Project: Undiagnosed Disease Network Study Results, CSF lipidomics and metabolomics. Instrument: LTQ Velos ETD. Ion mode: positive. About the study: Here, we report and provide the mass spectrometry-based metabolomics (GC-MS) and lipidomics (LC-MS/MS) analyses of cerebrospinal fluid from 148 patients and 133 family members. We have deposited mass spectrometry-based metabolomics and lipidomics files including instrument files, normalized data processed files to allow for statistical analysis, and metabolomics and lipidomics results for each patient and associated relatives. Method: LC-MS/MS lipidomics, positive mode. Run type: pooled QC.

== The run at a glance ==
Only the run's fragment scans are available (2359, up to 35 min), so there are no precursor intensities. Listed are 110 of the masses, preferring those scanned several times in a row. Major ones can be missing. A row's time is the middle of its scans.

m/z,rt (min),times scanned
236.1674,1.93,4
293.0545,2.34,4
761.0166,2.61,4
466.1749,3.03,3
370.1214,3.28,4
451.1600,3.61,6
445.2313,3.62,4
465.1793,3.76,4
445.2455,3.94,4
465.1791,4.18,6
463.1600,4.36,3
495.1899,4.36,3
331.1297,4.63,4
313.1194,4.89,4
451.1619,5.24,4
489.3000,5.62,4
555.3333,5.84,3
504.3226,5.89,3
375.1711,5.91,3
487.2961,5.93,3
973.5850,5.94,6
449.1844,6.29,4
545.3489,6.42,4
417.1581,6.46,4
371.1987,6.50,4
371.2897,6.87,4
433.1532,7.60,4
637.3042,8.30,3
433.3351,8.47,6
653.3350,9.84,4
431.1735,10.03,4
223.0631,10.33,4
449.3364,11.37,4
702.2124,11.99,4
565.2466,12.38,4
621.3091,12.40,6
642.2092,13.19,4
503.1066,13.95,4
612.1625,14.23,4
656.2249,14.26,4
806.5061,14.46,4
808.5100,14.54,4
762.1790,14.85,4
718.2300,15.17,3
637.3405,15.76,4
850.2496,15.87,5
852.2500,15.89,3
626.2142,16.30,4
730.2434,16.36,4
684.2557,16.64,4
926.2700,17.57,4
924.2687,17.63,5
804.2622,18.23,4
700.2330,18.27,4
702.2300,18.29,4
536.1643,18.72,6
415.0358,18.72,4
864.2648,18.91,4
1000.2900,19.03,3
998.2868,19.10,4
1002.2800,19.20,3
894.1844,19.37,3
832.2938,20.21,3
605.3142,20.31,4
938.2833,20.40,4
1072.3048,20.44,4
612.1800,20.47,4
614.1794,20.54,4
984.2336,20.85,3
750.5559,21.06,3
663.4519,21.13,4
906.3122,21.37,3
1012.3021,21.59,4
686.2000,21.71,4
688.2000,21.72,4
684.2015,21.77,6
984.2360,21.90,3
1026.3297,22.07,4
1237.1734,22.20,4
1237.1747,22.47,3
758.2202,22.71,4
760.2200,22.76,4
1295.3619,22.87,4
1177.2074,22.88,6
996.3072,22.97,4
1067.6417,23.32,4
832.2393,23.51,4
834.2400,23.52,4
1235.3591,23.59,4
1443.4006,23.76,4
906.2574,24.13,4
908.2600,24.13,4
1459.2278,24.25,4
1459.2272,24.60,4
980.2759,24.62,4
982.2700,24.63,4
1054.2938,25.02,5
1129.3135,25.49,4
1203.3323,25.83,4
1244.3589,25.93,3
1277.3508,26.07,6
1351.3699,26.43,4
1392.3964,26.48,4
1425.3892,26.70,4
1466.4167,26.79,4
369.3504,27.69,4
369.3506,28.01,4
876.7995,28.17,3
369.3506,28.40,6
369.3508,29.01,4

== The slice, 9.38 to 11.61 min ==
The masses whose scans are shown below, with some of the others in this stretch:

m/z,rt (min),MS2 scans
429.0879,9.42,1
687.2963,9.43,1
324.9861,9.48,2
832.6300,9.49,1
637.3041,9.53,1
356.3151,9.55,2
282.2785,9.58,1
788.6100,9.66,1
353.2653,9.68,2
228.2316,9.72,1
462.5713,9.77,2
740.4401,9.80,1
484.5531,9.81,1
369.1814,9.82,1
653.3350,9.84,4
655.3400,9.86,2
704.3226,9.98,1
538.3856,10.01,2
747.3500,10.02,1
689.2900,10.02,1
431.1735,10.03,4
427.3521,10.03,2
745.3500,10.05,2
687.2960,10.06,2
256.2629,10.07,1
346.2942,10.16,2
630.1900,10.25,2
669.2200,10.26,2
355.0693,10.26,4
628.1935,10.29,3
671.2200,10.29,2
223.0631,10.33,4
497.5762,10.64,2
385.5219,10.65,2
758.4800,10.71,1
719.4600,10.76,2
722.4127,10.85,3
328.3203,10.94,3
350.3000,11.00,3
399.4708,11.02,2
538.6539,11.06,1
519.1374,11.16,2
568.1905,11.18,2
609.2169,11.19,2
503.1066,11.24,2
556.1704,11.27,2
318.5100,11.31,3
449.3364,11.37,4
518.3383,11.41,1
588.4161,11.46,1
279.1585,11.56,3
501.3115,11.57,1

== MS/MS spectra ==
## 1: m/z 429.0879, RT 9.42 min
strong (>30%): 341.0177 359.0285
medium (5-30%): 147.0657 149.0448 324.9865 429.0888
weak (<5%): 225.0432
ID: Reads as siloxane background ion.

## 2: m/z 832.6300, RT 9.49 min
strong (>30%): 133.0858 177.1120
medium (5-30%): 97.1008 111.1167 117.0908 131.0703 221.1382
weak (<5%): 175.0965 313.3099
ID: [M+NH4]+ of C42H86O14; a weak lead is CCCCCCCCCCCCCCCCOCCOCCOCCOCCOCCOCCOCCOCCOCCOCCOCCOCCOCCO or something close to it.

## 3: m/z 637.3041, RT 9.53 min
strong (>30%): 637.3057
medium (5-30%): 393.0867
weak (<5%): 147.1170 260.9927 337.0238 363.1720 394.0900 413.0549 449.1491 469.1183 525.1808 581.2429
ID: Neutral losses: C4H8 to 581.2429. By mass alone: 147.1170 C11H15+. Formula candidates: C34H45N4O6S+, score 0.10. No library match.

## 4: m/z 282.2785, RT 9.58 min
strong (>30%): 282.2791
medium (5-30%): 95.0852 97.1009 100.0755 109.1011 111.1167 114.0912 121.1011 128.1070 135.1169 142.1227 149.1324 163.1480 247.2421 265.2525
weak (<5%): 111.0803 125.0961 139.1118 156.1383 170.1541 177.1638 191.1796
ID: Neutral losses: NH3 to 265.2525, H2O + NH3 to 247.2421. Tentatively the lipid FA 18:1 amide (C18H35NO, [M+H]+).

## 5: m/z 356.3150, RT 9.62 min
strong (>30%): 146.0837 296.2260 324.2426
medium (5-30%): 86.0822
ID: Best ion formula, uncertain: C21H42NO3+. Some main peaks are unassigned, so the spectrum may be mixed.

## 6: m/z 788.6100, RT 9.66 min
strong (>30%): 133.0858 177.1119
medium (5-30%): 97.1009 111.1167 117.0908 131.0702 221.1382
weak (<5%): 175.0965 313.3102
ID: Assigned ions: 177.1119 C8H17O4+, 133.0858 C6H13O3+. [M+NH4]+ of C40H82O13; a weak lead is CCCCCCCCCCCCCCCCOCCOCCOCCOCCOCCOCCOCCOCCOCCOCCOCCOCCO or something close to it.

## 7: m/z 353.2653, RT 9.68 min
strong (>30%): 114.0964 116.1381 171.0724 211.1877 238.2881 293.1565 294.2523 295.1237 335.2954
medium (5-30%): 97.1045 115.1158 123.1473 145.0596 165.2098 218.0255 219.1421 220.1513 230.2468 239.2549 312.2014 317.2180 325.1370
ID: Best ion formula, uncertain: C19H38NaO4+. This ion alone may not settle the call.

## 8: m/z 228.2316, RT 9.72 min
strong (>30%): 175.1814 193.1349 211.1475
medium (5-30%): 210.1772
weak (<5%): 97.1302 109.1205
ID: Ion formula C14H30NO+; adduct and structure open. A better scan would help confirm this. Some main peaks are unassigned, so the spectrum may be mixed.

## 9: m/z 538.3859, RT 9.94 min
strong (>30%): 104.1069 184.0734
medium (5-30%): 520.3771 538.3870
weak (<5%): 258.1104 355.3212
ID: Fragments are those of a lysophosphatidylcholine. Mass fits LPC 19:0, C27H56NO7P, as [M+H]+. Branching and the place of the chain on the backbone are not determined.

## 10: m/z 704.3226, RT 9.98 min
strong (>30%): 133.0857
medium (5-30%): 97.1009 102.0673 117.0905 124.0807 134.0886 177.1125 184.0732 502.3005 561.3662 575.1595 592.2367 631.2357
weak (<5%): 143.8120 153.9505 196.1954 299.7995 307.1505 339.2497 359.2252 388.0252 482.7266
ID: By mass alone: 133.0857 C6H13O3+, 117.0905 C6H13O2+, 97.1009 C7H13+. Commonly read as 133.0857 (polyethylene glycol unit), though other structures fit. Formula candidates: C34H51NNaO13+, score 0.13. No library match.

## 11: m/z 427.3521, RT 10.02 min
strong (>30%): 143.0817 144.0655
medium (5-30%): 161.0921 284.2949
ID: Ion C24H47N2O4+, likely [M+H]+ of C24H46N2O4; structure open. Likely class: Carboxylic acids and derivatives.
Chance of each structure for C24H46N2O4 [M+H]+:
CCCCCCCCCCCCCCCCCC(=O)NC(CCC(N)=O)C(=O)OC (in silico) 0.23
something else 0.77

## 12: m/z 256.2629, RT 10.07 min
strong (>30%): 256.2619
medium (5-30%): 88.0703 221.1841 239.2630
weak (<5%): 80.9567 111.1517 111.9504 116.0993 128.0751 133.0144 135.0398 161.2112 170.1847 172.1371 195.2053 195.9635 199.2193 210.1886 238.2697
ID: Best ion formula, uncertain: C16H34NO+. A better scan would help confirm this.

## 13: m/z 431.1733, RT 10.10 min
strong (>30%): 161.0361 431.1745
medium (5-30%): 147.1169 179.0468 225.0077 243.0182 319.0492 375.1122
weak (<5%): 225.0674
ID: Neutral losses: C4H8 to 375.1122. Best ion formula, uncertain: C20H33O6P2+.
Chance of each structure for C20H32O6P2 [M+H]+:
COP1OCC2(CO1)COP(Oc1ccc(C(C)(C)C)cc1C(C)(C)C)OC2 (in silico) 0.18
something else 0.82

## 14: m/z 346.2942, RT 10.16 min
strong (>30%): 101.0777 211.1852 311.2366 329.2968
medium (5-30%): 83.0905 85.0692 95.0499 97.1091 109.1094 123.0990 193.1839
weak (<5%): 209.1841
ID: Best ion formula, uncertain: C19H40NO4+. A better scan would help confirm this. Some main peaks are unassigned, so the spectrum may be mixed.

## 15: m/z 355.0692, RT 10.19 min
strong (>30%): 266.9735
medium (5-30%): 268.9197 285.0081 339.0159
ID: Reads as siloxane background ion. A better scan would help confirm this.

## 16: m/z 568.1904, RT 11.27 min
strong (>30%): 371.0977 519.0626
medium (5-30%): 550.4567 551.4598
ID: Reads as siloxane background ion. A better scan would help confirm this.

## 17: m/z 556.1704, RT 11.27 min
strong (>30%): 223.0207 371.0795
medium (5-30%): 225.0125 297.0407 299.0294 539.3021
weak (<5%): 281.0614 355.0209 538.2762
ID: Reads as siloxane background ion. A better scan would help confirm this.

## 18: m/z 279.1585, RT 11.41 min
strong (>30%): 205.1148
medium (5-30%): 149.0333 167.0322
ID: Ion formula C16H23O4+; adduct and structure open. A better scan would help confirm this. Some main peaks are unassigned, so the spectrum may be mixed.

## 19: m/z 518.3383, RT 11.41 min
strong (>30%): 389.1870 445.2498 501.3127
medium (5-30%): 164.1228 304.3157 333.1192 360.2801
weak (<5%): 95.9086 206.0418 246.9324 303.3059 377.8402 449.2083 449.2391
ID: Neutral losses: NH3 to 501.3127. Best ion formula, uncertain: C30H49NO4P+. This ion alone may not settle the call.

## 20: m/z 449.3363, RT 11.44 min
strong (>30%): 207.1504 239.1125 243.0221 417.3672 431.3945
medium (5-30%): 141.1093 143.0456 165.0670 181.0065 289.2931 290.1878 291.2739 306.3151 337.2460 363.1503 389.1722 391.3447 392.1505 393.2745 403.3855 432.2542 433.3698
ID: Neutral losses: C4H8 to 393.2745. Best ion formula, uncertain: C26H45N2O4+. A better scan would help confirm this. Some main peaks are unassigned, so the spectrum may be mixed.

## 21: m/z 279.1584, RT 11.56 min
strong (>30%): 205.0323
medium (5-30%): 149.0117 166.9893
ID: Ion formula C16H23O4+; adduct and structure open. A better scan would help confirm this. Some main peaks are unassigned, so the spectrum may be mixed.

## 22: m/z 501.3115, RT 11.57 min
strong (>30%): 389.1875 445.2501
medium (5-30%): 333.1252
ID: Neutral losses: C4H8 to 445.2501. Fragment formulas: 445.2501 C26H38O4P+, 389.1875 C22H30O4P+. Ion C30H46O4P+, likely [M+H]+ of C30H45O4P; structure open.
Chance of each structure for C30H45O4P [M+H]+:
CC1c2cc(C(C)(C)C)cc(C(C)(C)C)c2OP(=O)(O)Oc2c1cc(C(C)(C)C)cc2C(C)(C)C 0.22
Cc1c(C(C)(C)C)cc(C(C)(C)C)c2c1-c1c(C)c(C(C)(C)C)cc(C(C)(C)C)c1OP(=O)(O)O2 0.06
CC(C)(C)c1cc2c(c(C(C)(C)C)c1)OP(=O)(O)Oc1c(cc(C(C)(C)C)cc1C(C)(C)C)CC2 0.04
something else 0.68

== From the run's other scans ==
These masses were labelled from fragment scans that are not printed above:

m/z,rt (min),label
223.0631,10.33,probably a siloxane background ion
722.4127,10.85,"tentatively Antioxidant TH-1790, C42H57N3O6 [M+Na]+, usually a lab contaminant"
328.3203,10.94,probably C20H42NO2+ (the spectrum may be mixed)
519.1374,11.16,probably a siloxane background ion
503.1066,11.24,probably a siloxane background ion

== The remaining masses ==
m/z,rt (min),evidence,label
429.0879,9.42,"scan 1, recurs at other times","probably a siloxane background ion (perhaps background, or a peak's tail)"
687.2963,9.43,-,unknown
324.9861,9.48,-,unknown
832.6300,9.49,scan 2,"tentatively CCCCCCCCCCCCCCCCOCCOCCOCCOCCOCCOCCOCCOCCOCCOCCOCCOCCOCCO or an isomer, C42H86O14 [M+NH4]+, usually a lab contaminant"
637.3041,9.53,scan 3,unknown
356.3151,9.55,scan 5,tentatively C21H42NO3+ (the spectrum may be mixed)
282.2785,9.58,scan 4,"tentatively FA 18:1 amide, C18H35NO [M+H]+, usually a lab contaminant"
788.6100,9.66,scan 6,"tentatively CCCCCCCCCCCCCCCCOCCOCCOCCOCCOCCOCCOCCOCCOCCOCCOCCOCCO or an isomer, C40H82O13 [M+NH4]+, usually a lab contaminant"
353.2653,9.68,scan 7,tentatively C19H38NaO4+
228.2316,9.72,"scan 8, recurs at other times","probably C14H30NO+ (the spectrum may be mixed) (perhaps background, or a peak's tail)"
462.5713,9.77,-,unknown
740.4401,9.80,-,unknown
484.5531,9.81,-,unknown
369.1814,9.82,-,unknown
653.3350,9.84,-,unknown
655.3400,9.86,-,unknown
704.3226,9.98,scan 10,unknown
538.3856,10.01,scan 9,"LPC 19:0, C27H56NO7P [M+H]+"
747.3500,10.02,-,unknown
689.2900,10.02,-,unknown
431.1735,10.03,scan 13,tentatively C20H33O6P2+
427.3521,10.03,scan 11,probably C24H46N2O4 [M+H]+
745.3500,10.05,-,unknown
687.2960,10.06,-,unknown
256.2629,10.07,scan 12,tentatively C16H34NO+
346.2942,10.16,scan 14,tentatively C19H40NO4+ (the spectrum may be mixed)
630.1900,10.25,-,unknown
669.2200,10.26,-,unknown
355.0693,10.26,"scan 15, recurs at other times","probably a siloxane background ion (perhaps background, or a peak's tail)"
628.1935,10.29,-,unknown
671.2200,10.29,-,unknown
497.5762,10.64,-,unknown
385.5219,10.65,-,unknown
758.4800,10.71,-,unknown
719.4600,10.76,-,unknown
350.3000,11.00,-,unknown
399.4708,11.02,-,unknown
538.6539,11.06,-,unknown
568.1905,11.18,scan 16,probably a siloxane background ion
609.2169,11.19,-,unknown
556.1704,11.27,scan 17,probably a siloxane background ion
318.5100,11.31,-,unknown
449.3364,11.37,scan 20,tentatively C26H45N2O4+ (the spectrum may be mixed)
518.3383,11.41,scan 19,tentatively C30H49NO4P+
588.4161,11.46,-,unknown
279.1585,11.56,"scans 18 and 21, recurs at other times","probably C16H23O4+ (the spectrum may be mixed) (perhaps background, or a peak's tail)"
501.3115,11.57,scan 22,probably C30H45O4P [M+H]+